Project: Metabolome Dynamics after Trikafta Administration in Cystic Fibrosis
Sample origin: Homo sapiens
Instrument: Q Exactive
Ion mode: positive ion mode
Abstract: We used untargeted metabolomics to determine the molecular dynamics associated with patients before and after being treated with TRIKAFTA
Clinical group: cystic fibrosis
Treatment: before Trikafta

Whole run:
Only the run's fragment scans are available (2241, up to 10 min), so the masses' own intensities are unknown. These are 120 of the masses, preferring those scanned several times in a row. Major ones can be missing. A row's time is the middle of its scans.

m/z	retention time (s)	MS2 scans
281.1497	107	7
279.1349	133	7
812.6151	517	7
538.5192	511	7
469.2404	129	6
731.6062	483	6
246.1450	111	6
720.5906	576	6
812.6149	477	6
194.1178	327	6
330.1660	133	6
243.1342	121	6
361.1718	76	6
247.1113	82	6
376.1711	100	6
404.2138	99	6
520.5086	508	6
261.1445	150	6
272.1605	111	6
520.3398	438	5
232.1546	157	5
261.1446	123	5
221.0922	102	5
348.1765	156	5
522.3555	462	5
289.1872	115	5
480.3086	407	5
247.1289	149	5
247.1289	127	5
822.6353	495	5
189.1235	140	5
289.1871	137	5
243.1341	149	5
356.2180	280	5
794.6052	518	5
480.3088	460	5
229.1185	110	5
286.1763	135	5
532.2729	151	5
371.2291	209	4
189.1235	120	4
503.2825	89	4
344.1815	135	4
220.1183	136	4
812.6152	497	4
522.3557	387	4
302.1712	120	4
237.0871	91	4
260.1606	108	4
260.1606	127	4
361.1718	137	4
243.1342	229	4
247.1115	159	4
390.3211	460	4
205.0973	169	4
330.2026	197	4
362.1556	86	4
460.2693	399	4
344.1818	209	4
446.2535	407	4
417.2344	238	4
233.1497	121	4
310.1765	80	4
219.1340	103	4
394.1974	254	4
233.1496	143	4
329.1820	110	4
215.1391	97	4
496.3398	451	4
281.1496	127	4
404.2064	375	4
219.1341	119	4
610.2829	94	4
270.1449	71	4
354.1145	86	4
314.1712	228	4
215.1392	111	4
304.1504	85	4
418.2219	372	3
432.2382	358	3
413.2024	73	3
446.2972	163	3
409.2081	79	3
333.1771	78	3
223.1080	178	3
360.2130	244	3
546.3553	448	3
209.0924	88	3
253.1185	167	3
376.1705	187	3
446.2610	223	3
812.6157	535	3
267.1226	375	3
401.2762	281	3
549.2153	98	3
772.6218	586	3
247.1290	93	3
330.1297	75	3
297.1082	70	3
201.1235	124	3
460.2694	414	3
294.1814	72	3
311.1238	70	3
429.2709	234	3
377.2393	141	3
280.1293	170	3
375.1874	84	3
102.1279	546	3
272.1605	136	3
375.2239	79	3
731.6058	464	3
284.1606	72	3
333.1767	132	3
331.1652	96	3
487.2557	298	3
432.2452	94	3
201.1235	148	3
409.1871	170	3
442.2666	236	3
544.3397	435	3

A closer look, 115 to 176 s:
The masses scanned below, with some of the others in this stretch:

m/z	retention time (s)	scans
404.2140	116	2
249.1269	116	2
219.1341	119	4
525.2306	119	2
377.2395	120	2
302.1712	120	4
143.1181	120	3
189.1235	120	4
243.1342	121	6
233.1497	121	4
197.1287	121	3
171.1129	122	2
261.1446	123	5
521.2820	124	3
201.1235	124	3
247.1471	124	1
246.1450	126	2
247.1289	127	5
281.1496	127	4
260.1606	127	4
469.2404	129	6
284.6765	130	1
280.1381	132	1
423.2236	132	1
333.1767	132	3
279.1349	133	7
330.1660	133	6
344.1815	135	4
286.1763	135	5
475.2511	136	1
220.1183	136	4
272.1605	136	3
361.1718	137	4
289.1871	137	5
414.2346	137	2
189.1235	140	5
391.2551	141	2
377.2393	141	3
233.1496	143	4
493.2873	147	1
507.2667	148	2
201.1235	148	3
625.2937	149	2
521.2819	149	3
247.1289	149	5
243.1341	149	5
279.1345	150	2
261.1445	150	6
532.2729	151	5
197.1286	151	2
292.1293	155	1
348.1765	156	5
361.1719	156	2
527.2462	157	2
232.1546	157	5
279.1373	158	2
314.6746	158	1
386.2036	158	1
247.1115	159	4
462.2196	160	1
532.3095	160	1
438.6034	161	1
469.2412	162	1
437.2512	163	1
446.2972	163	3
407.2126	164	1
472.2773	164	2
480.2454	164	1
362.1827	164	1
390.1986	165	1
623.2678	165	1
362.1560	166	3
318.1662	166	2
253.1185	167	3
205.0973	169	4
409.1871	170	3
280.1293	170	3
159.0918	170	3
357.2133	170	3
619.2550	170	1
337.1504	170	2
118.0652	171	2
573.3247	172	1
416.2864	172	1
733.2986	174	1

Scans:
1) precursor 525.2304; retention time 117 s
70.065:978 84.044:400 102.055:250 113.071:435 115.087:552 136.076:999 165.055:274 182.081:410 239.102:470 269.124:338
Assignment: C22H33N6O9+; most likely C22H32N6O9 as [M+H]+. No structure assigned. Class: Polypeptides.
Annotated peaks:
269.124 = C11H17N4O4+
239.102 = C11H15N2O4+
182.081 = C9H12NO3+
165.055 = C9H9O3+
136.076 = C8H10NO+
115.087 = C5H11N2O+
113.071 = C5H9N2O+
102.055 = C4H8NO2+
84.044 = C4H6NO+
70.065 = C4H8N+
Chance of each structure for C22H32N6O9 [M+H]+:
NC(=O)NCCCC(NC(=O)C(N)CCC(=O)O)C(=O)NCC(=O)NC(Cc1ccc(O)cc1)C(=O)O (in silico), p=0.22
not listed, p=0.78

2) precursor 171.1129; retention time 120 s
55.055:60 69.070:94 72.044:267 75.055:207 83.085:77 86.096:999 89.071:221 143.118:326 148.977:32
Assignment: Composition C8H15N2O2+; not identified further.
Annotated peaks:
143.118 = C7H15N2O+ loss of CO
89.071 = C3H9N2O+ loss of C5H6O
86.096 = C5H12N+ loss of C3H3NO2
83.085 = C6H11+ loss of C2H4N2O2
75.055 = C2H7N2O+ loss of C6H8O
72.044 = C3H6NO+ loss of C5H9NO
69.070 = C5H9+
55.055 = C4H7+

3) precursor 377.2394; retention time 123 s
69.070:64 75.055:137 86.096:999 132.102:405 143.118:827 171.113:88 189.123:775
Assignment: Composition C16H33N4O6+; not identified further.
Annotated peaks:
189.123 = C8H17N2O3+
171.113 = C8H15N2O2+
143.118 = C7H15N2O+
132.102 = C6H14NO2+
86.096 = C5H12N+
75.055 = C2H7N2O+
69.070 = C5H9+

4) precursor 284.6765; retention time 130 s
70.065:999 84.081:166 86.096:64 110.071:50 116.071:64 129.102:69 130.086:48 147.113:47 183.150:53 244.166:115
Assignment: Fragments with one fitting formula: 84.081 C5H10N+, 70.065 C4H8N+. Often a marker: 84.081 (lysine or pipecolate immonium), 70.065 (proline immonium); isomers are possible.

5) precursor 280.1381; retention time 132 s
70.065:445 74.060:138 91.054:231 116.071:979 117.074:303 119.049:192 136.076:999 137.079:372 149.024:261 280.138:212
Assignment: Fragments with one fitting formula: 136.076 C8H10NO+, 116.071 C5H10NO2+, 91.054 C7H7+, 74.060 C3H8NO+, 70.065 C4H8N+. Often a marker: 136.076 (tyrosine immonium), 91.054 (benzyl or tropylium), 70.065 (proline immonium); isomers are possible. Tentative formulas, best first: C11H22NO7+, score 0.12.

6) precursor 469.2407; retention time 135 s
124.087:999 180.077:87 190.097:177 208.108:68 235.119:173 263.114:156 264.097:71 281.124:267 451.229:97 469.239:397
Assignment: C20H33N6O7+; most likely C20H32N6O7 as [M+H]+. No structure assigned. Class: Polypeptides.
Annotated peaks:
469.239 = precursor
451.229 = C20H31N6O6+ loss of H2O
281.124 = C12H17N4O4+
264.097 = C12H14N3O4+
263.114 = C12H15N4O3+
235.119 = C11H15N4O2+
208.108 = C10H14N3O2+
190.097 = C10H12N3O+
180.077 = C8H10N3O2+
124.087 = C6H10N3+

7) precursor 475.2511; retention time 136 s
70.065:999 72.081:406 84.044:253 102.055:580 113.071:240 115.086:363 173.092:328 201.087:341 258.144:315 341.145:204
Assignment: C19H35N6O8+; most likely C19H34N6O8 as [M+H]+. No structure assigned. Class: Carboxylic acids and derivatives.
Annotated peaks:
341.145 = C14H21N4O6+
258.144 = C11H20N3O4+
201.087 = C8H13N2O4+
173.092 = C7H13N2O3+
115.086 = C5H11N2O+
113.071 = C5H9N2O+
102.055 = C4H8NO2+
84.044 = C4H6NO+
72.081 = C4H10N+
70.065 = C4H8N+
Chance of each structure for C19H34N6O8 [M+H]+:
CC(N)C(=O)NC(CCC(=O)O)C(=O)NC(CCCNC(N)=O)C(=O)NC(C(=O)O)C(C)C, p=0.11
CC(NC(=O)C(N)CCC(=O)O)C(=O)NC(CCCNC(N)=O)C(=O)NC(C(=O)O)C(C)C (in silico), p=0.07
not listed, p=0.82

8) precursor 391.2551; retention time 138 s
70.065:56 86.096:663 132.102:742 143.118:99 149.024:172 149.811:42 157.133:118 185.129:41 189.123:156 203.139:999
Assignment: Level 4: C17H34N4O6 | [M+H]+.
Annotated peaks:
203.139 = C9H19N2O3+
189.123 = C8H17N2O3+
185.129 = C9H17N2O2+
157.133 = C8H17N2O+
149.024 = C8H5O3+
143.118 = C7H15N2O+
132.102 = C6H14NO2+
86.096 = C5H12N+
70.065 = C4H8N+

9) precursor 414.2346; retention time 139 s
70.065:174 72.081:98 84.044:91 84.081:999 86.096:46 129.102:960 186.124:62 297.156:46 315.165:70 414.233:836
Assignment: C18H32N5O6+; most likely C18H31N5O6 as [M+H]+. No structure assigned. Class: Polypeptides.
Annotated peaks:
414.233 = precursor
297.156 = C13H21N4O4+
186.124 = C8H16N3O2+
129.102 = C6H13N2O+
86.096 = C5H12N+
84.081 = C5H10N+
84.044 = C4H6NO+
72.081 = C4H10N+
70.065 = C4H8N+
Chance of each structure for C18H31N5O6 [M+H]+:
CC(=O)NC(C)C(=O)NCC(=O)NC(CCCCN)C(=O)N1CCCC1C(=O)O (in silico), p=0.15
not listed, p=0.85

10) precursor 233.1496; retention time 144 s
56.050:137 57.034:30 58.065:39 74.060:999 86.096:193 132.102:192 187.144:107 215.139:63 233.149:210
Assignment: Composition C10H21N2O4+; not identified further. Class: Carboxylic acids and derivatives.
Annotated peaks:
233.149 = precursor
215.139 = C10H19N2O3+ loss of H2O
187.144 = C9H19N2O2+ loss of CH2O2
132.102 = C6H14NO2+
86.096 = C5H12N+
74.060 = C3H8NO+
56.050 = C3H6N+

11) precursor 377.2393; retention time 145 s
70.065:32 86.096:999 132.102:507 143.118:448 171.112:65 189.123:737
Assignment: Composition C16H33N4O6+; not identified further. Class: Carboxylic acids and derivatives.
Annotated peaks:
189.123 = C8H17N2O3+
171.112 = C8H15N2O2+
143.118 = C7H15N2O+
132.102 = C6H14NO2+
86.096 = C5H12N+

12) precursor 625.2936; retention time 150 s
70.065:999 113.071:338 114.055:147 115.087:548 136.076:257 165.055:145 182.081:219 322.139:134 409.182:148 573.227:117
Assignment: Fragments with one fitting formula: 136.076 C8H10NO+, 115.087 C5H11N2O+, 114.055 C5H8NO2+, 113.071 C5H9N2O+, 70.065 C4H8N+. Often a marker: 136.076 (tyrosine immonium), 70.065 (proline immonium); isomers are possible.

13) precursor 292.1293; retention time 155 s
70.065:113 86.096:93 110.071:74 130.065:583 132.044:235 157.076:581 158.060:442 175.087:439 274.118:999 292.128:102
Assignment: C14H18N3O4+; most likely C14H17N3O4 as [M+H]+. No structure assigned. Class: Carboxylic acids and derivatives.
Annotated peaks:
292.128 = precursor
274.118 = C14H16N3O3+ loss of H2O
175.087 = C10H11N2O+
158.060 = C10H8NO+
157.076 = C10H9N2+
132.044 = C8H6NO+
130.065 = C9H8N+
110.071 = C5H8N3+
86.096 = C5H12N+
70.065 = C4H8N+
Chance of each structure for C14H17N3O4 [M+H]+:
COC(=O)CNC(=O)C1CC2(O)c3ccccc3NC2N1, p=0.15
CC(NC(=O)C1CC2(O)c3ccccc3NC2N1)C(=O)O (in silico), p=0.11
CC(NC(=O)C(N)CC1C(=O)Nc2ccccc21)C(=O)O (in silico), p=0.04
not listed, p=0.70

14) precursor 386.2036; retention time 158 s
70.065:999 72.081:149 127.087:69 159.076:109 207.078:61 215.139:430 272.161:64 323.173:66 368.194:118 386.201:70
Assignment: C16H28N5O6+; most likely C16H27N5O6 as [M+H]+. No structure assigned.
Annotated peaks:
386.201 = precursor
272.161 = C12H22N3O4+
215.139 = C10H19N2O3+
159.076 = C6H11N2O3+
127.087 = C6H11N2O+
72.081 = C4H10N+
70.065 = C4H8N+
Chance of each structure for C16H27N5O6 [M+H]+:
CC(C)C(NC(=O)C1CCCN1C(=O)CNC(=O)C(N)CC(N)=O)C(=O)O (in silico), p=0.17
not listed, p=0.83

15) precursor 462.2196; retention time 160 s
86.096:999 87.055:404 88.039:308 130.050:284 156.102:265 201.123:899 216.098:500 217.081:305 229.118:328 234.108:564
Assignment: C18H32N5O9+; most likely C18H31N5O9 as [M+H]+. No structure assigned. Class: Polypeptides.
Annotated peaks:
234.108 = C8H16N3O5+
229.118 = C10H17N2O4+
217.081 = C8H13N2O5+
216.098 = C8H14N3O4+
201.123 = C9H17N2O3+
156.102 = C8H14NO2+
130.050 = C5H8NO3+
88.039 = C3H6NO2+
87.055 = C3H7N2O+
86.096 = C5H12N+

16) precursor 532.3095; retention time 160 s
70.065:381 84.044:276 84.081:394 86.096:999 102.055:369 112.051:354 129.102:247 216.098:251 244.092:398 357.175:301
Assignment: Fragments with one fitting formula: 129.102 C6H13N2O+, 112.051 C4H6N3O+, 102.055 C4H8NO2+, 86.096 C5H12N+, 84.081 C5H10N+, 84.044 C4H6NO+, 70.065 C4H8N+. Often a marker: 86.096 (leucine or isoleucine immonium), 84.081 (lysine or pipecolate immonium), 84.044 (glutamate or glutamine fragment); isomers are possible.

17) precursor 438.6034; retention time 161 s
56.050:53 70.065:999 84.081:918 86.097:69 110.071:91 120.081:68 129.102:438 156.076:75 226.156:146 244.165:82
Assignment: Fragments with one fitting formula: 156.076 C6H10N3O2+, 129.102 C6H13N2O+, 120.081 C8H10N+, 110.071 C5H8N3+, 86.097 C5H12N+, 84.081 C5H10N+, 70.065 C4H8N+, 56.050 C3H6N+. Often a marker: 84.081 (lysine or pipecolate immonium), 70.065 (proline immonium); isomers are possible.

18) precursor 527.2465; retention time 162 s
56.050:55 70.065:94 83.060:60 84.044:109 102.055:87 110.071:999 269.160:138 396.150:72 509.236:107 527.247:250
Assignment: C22H35N6O9+; most likely C22H34N6O9 as [M+H]+. No structure assigned. Class: Polypeptides.
Annotated peaks:
527.247 = precursor
509.236 = C22H33N6O8+ loss of H2O
396.150 = C16H22N5O7+
110.071 = C5H8N3+
102.055 = C4H8NO2+
84.044 = C4H6NO+
83.060 = C4H7N2+
70.065 = C4H8N+
56.050 = C3H6N+

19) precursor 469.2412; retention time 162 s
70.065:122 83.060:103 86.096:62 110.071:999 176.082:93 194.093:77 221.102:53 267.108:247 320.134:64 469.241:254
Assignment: C20H33N6O7+; most likely C20H32N6O7 as [M+H]+. No structure assigned. Class: Polypeptides.
Annotated peaks:
469.241 = precursor
267.108 = C11H15N4O4+
194.093 = C9H12N3O2+
176.082 = C9H10N3O+
110.071 = C5H8N3+
86.096 = C5H12N+
83.060 = C4H7N2+
70.065 = C4H8N+
Chance of each structure for C20H32N6O7 [M+H]+:
CC(C)CC(NC(=O)C(C)NC(=O)C(CCC(=O)O)NC(=O)C(N)Cc1cnc[nH]1)C(=O)O (in silico), p=0.11
CCC(C)C(NC(=O)C(C)NC(=O)C(CCC(=O)O)NC(=O)C(N)Cc1cnc[nH]1)C(=O)O (in silico), p=0.07
not listed, p=0.82

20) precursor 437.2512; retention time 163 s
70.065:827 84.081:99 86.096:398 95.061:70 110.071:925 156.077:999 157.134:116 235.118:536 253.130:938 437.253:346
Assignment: C20H33N6O5+; most likely C20H32N6O5 as [M+H]+. No structure assigned.
Annotated peaks:
437.253 = precursor
253.130 = C11H17N4O3+
235.118 = C11H15N4O2+
157.134 = C8H17N2O+
156.077 = C6H10N3O2+
110.071 = C5H8N3+
95.061 = C5H7N2+
86.096 = C5H12N+
84.081 = C5H10N+
70.065 = C4H8N+
Chance of each structure for C20H32N6O5 [M+H]+:
CCC(C)C(NC(=O)C(C)N)C(=O)N1CCCC1C(=O)NC(Cc1cnc[nH]1)C(=O)O (in silico), p=0.08
CC(C)CC(NC(=O)C(C)N)C(=O)N1CCCC1C(=O)NC(Cc1cnc[nH]1)C(=O)O (in silico), p=0.07
not listed, p=0.85

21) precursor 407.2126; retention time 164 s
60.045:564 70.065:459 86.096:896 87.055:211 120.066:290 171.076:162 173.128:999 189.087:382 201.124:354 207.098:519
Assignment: C16H31N4O8+; most likely C16H30N4O8 as [M+H]+. No structure assigned. Class: Polypeptides.
Annotated peaks:
207.098 = C7H15N2O5+
201.124 = C9H17N2O3+
189.087 = C7H13N2O4+
173.128 = C8H17N2O2+
171.076 = C7H11N2O3+
120.066 = C4H10NO3+
87.055 = C3H7N2O+
86.096 = C5H12N+
70.065 = C4H8N+
60.045 = C2H6NO+
Chance of each structure for C16H30N4O8 [M+H]+:
CC(C)CC(NC(=O)C(N)CO)C(=O)NC(CO)C(=O)NC(C(=O)O)C(C)O (in silico), p=0.12
not listed, p=0.88

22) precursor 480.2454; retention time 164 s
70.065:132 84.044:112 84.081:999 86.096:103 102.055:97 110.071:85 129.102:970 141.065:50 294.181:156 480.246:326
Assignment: C22H34N5O7+; most likely C22H33N5O7 as [M+H]+. No structure assigned. Class: Polypeptides.
Annotated peaks:
480.246 = precursor
294.181 = C15H24N3O3+
141.065 = C6H9N2O2+
129.102 = C6H13N2O+
110.071 = C5H8N3+
102.055 = C4H8NO2+
86.096 = C5H12N+
84.081 = C5H10N+
84.044 = C4H6NO+
70.065 = C4H8N+
Chance of each structure for C22H33N5O7 [M+H]+:
NCCCCC(NC(=O)CNC(=O)C(N)Cc1ccccc1)C(=O)NC(CCC(=O)O)C(=O)O (in silico), p=0.18
not listed, p=0.82

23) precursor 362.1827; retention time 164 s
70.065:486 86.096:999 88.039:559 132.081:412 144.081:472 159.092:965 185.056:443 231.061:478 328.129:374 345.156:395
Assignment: C17H24N5O4+; most likely C17H23N5O4 as [M+H]+. No structure assigned.
Annotated peaks:
345.156 = C17H21N4O4+ loss of NH3
185.056 = C7H9N2O4+
159.092 = C10H11N2+
144.081 = C10H10N+
132.081 = C9H10N+
88.039 = C3H6NO2+
86.096 = C5H12N+
70.065 = C4H8N+
Chance of each structure for C17H23N5O4 [M+H]+:
NC(=O)NCCCC(NC(=O)C(N)Cc1c[nH]c2ccccc12)C(=O)O (in silico), p=0.22
not listed, p=0.78

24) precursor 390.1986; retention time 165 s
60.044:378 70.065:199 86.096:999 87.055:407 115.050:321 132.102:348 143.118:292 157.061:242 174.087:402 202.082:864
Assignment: C15H28N5O7+; most likely C15H27N5O7 as [M+H]+. No structure assigned. Class: Polypeptides.
Annotated peaks:
202.082 = C7H12N3O4+
174.087 = C6H12N3O3+
157.061 = C6H9N2O3+
143.118 = C7H15N2O+
132.102 = C6H14NO2+
115.050 = C4H7N2O2+
87.055 = C3H7N2O+
86.096 = C5H12N+
70.065 = C4H8N+
60.044 = C2H6NO+
Chance of each structure for C15H27N5O7 [M+H]+:
CC(C)CC(NC(=O)CNC(=O)C(CO)NC(=O)C(N)CC(N)=O)C(=O)O (in silico), p=0.14
CCC(C)C(NC(=O)CNC(=O)C(CO)NC(=O)C(N)CC(N)=O)C(=O)O (in silico), p=0.05
not listed, p=0.81

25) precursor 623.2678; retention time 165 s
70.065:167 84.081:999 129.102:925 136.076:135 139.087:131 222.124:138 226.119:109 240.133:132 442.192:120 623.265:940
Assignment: C27H39N6O11+; most likely C27H38N6O11 as [M+H]+. No structure assigned.
Annotated peaks:
623.265 = precursor
442.192 = C18H28N5O8+
240.133 = C9H16N6O2+•
226.119 = C10H16N3O3+
222.124 = C11H16N3O2+
139.087 = C7H11N2O+
136.076 = C8H10NO+
129.102 = C6H13N2O+
84.081 = C5H10N+
70.065 = C4H8N+
Chance of each structure for C27H38N6O11 [M+H]+:
NCCCCC(NC(=O)C1CCC(=O)N1)C(=O)NC(CC(=O)O)C(=O)NC(CO)C(=O)NC(Cc1ccc(O)cc1)C(=O)O (in silico), p=0.20
not listed, p=0.80

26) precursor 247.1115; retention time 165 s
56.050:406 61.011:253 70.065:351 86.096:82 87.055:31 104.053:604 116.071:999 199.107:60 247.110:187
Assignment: [M+H]+ of C10H18N2O3S; probably Methionylproline, CSCCC(N)C(=O)N1CCCC1C(=O)O or a near isomer. Class: Carboxylic acids and derivatives.
Annotated peaks:
247.110 = precursor
199.107 = C9H15N2O3+ loss of CH4S
116.071 = C5H10NO2+
104.053 = C4H10NS+
86.096 = C5H12N+
70.065 = C4H8N+
61.011 = C2H5S+
56.050 = C3H6N+

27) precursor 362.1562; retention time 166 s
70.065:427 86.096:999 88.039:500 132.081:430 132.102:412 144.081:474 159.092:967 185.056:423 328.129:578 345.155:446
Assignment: [M+H]+ of C14H23N3O8; a weak lead is Asp-Asp-Ile, CCC(C)C(NC(=O)C(CC(=O)O)NC(=O)C(N)CC(=O)O)C(=O)O or something close to it.
Annotated peaks:
185.056 = C7H9N2O4+
159.092 = C10H11N2+
144.081 = C10H10N+
132.102 = C6H14NO2+
132.081 = C9H10N+
88.039 = C3H6NO2+
86.096 = C5H12N+
70.065 = C4H8N+
Chance of each structure for C14H23N3O8 [M+H]+:
Asp-Asp-Ile, CCC(C)C(NC(=O)C(CC(=O)O)NC(=O)C(N)CC(=O)O)C(=O)O, p=0.28
Asp-Asp-Leu, CC(C)CC(NC(=O)C(CC(=O)O)NC(=O)C(N)CC(=O)O)C(=O)O, p=0.04
not listed, p=0.68

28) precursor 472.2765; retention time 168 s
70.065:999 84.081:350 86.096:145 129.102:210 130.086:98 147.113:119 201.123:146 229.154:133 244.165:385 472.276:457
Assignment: Composition C21H38N5O7+; not identified further. Class: Polypeptides.
Annotated peaks:
472.276 = precursor
244.165 = C11H22N3O3+
229.154 = C11H21N2O3+
201.123 = C9H17N2O3+
147.113 = C6H15N2O2+
130.086 = C6H12NO2+
129.102 = C6H13N2O+
86.096 = C5H12N+
84.081 = C5H10N+
70.065 = C4H8N+

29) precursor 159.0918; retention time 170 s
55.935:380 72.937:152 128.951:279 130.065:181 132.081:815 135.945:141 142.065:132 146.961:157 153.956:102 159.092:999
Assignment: Composition C10H11N2+; not identified further.

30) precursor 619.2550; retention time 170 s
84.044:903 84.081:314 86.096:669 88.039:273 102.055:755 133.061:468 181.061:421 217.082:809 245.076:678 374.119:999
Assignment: Fragments with one fitting formula: 102.055 C4H8NO2+, 88.039 C3H6NO2+, 86.096 C5H12N+, 84.081 C5H10N+, 84.044 C4H6NO+. Often a marker: 86.096 (leucine or isoleucine immonium), 84.081 (lysine or pipecolate immonium), 84.044 (glutamate or glutamine fragment); isomers are possible.

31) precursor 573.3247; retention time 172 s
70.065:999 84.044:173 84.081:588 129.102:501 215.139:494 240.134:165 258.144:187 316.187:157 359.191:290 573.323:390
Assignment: C25H45N6O9+; most likely C25H44N6O9 as [M+H]+. No structure assigned. Class: Polypeptides.
Annotated peaks:
573.323 = precursor
359.191 = C15H27N4O6+
316.187 = C14H26N3O5+
258.144 = C11H20N3O4+
240.134 = C11H18N3O3+
215.139 = C10H19N2O3+
129.102 = C6H13N2O+
84.081 = C5H10N+
84.044 = C4H6NO+
70.065 = C4H8N+
Chance of each structure for C25H44N6O9 [M+H]+:
CC(C)C(NC(=O)C1CCCN1C(=O)C(NC(=O)C(CCCCN)NC(=O)C(N)CCC(=O)O)C(C)O)C(=O)O (in silico), p=0.15
not listed, p=0.85

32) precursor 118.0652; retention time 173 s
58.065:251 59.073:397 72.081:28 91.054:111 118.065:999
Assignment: Composition C8H8N+; not identified further.

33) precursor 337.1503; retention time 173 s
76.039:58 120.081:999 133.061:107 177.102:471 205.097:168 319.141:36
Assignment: [M+H]+ of C15H20N4O5; a weak lead is NCC(=O)NC(Cc1ccccc1)C(=O)NCC(=O)NCC(=O)O or something close to it.
Annotated peaks:
205.097 = C11H13N2O2+
177.102 = C10H13N2O+
133.061 = C4H9N2O3+
120.081 = C8H10N+
76.039 = C2H6NO2+

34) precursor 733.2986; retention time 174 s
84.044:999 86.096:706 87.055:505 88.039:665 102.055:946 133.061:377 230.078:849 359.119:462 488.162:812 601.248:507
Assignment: Fragments with one fitting formula: 102.055 C4H8NO2+, 88.039 C3H6NO2+, 87.055 C3H7N2O+, 86.096 C5H12N+, 84.044 C4H6NO+. Often a marker: 84.044 (glutamate or glutamine fragment); isomers are possible.

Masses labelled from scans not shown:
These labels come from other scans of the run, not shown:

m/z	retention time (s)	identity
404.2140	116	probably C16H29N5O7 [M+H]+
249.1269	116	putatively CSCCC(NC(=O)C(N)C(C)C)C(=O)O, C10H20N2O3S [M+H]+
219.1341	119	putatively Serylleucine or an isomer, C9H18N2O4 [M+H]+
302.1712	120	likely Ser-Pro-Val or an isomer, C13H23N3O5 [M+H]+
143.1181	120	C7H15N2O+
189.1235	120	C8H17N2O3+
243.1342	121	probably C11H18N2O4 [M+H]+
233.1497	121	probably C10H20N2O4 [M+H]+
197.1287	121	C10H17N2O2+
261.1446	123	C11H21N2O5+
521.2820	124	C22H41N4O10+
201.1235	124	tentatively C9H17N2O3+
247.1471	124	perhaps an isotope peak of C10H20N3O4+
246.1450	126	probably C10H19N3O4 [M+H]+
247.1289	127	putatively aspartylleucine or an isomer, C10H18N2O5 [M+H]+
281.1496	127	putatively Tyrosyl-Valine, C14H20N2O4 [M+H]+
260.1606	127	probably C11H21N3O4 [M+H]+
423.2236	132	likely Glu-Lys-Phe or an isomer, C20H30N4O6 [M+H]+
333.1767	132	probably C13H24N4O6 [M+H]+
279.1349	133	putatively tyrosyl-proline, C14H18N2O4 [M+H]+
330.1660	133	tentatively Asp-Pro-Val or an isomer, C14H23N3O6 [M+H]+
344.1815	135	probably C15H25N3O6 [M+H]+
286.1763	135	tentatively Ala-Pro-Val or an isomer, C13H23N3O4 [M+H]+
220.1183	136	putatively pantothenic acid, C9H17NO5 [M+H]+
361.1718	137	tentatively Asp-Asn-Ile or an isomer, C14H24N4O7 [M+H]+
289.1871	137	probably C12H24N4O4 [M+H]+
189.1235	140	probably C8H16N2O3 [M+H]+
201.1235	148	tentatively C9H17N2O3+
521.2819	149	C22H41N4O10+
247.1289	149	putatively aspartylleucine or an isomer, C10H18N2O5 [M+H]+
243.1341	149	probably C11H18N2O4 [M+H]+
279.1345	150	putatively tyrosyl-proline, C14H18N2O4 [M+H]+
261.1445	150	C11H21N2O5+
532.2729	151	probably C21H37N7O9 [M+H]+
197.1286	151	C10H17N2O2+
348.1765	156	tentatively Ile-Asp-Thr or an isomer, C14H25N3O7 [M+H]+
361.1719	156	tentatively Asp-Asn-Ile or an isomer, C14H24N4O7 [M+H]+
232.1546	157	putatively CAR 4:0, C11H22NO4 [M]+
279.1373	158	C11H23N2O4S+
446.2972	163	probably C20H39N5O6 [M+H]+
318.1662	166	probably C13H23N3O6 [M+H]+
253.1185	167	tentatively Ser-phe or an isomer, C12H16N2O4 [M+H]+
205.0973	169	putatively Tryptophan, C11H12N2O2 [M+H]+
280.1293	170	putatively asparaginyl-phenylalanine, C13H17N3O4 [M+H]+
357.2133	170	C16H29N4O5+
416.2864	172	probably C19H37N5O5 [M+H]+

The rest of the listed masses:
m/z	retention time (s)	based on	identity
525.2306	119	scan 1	probably C22H32N6O9 [M+H]+
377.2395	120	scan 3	C16H33N4O6+
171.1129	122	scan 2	C8H15N2O2+
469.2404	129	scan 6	probably C20H32N6O7 [M+H]+
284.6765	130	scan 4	no label
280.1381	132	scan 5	no label
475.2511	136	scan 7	probably C19H34N6O8 [M+H]+
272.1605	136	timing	probably [M+H-NH3]+ of the molecule that gives 289.1871 (C12H24N4O4)
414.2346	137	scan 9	probably C18H31N5O6 [M+H]+
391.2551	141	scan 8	probably C17H34N4O6 [M+H]+
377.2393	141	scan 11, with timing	probably [2M+H]+ of the molecule that gives 189.1235 (C8H16N2O3)
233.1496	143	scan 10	C10H21N2O4+
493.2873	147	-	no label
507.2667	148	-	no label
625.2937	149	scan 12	no label
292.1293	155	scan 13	probably C14H17N3O4 [M+H]+
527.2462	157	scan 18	probably C22H34N6O9 [M+H]+
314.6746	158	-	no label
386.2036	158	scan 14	probably C16H27N5O6 [M+H]+
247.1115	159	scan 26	likely Methionylproline or an isomer, C10H18N2O3S [M+H]+
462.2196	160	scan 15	probably C18H31N5O9 [M+H]+
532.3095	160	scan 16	no label
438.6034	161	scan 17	no label
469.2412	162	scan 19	probably C20H32N6O7 [M+H]+
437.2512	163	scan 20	probably C20H32N6O5 [M+H]+
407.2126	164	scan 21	probably C16H30N4O8 [M+H]+
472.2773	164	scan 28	C21H38N5O7+
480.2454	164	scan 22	probably C22H33N5O7 [M+H]+
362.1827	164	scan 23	probably C17H23N5O4 [M+H]+
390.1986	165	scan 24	probably C15H27N5O7 [M+H]+
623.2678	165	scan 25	probably C27H38N6O11 [M+H]+
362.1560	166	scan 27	tentatively Asp-Asp-Ile or an isomer, C14H23N3O8 [M+H]+
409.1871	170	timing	probably [2M+H]+ of the molecule that gives 205.0973 (putatively Tryptophan)
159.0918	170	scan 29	probably C10H11N2+
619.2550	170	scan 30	no label
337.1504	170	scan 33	tentatively NCC(=O)NC(Cc1ccccc1)C(=O)NCC(=O)NCC(=O)O or an isomer, C15H20N4O5 [M+H]+
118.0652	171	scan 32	probably C8H8N+
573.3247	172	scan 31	probably C25H44N6O9 [M+H]+
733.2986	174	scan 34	no label

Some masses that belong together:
- At 137 s, 2 masses probably come from one molecule, C12H24N4O4: 289.1871 [M+H]+ and 272.1605 [M+H-NH3]+.
- At 140 s, 2 masses probably come from one molecule, C8H16N2O3: 189.1235 [M+H]+ and 377.2393 [2M+H]+.
- At 169 s, 2 masses probably come from one molecule, putatively Tryptophan (C11H12N2O2): 205.0973 [M+H]+ and 409.1871 [2M+H]+.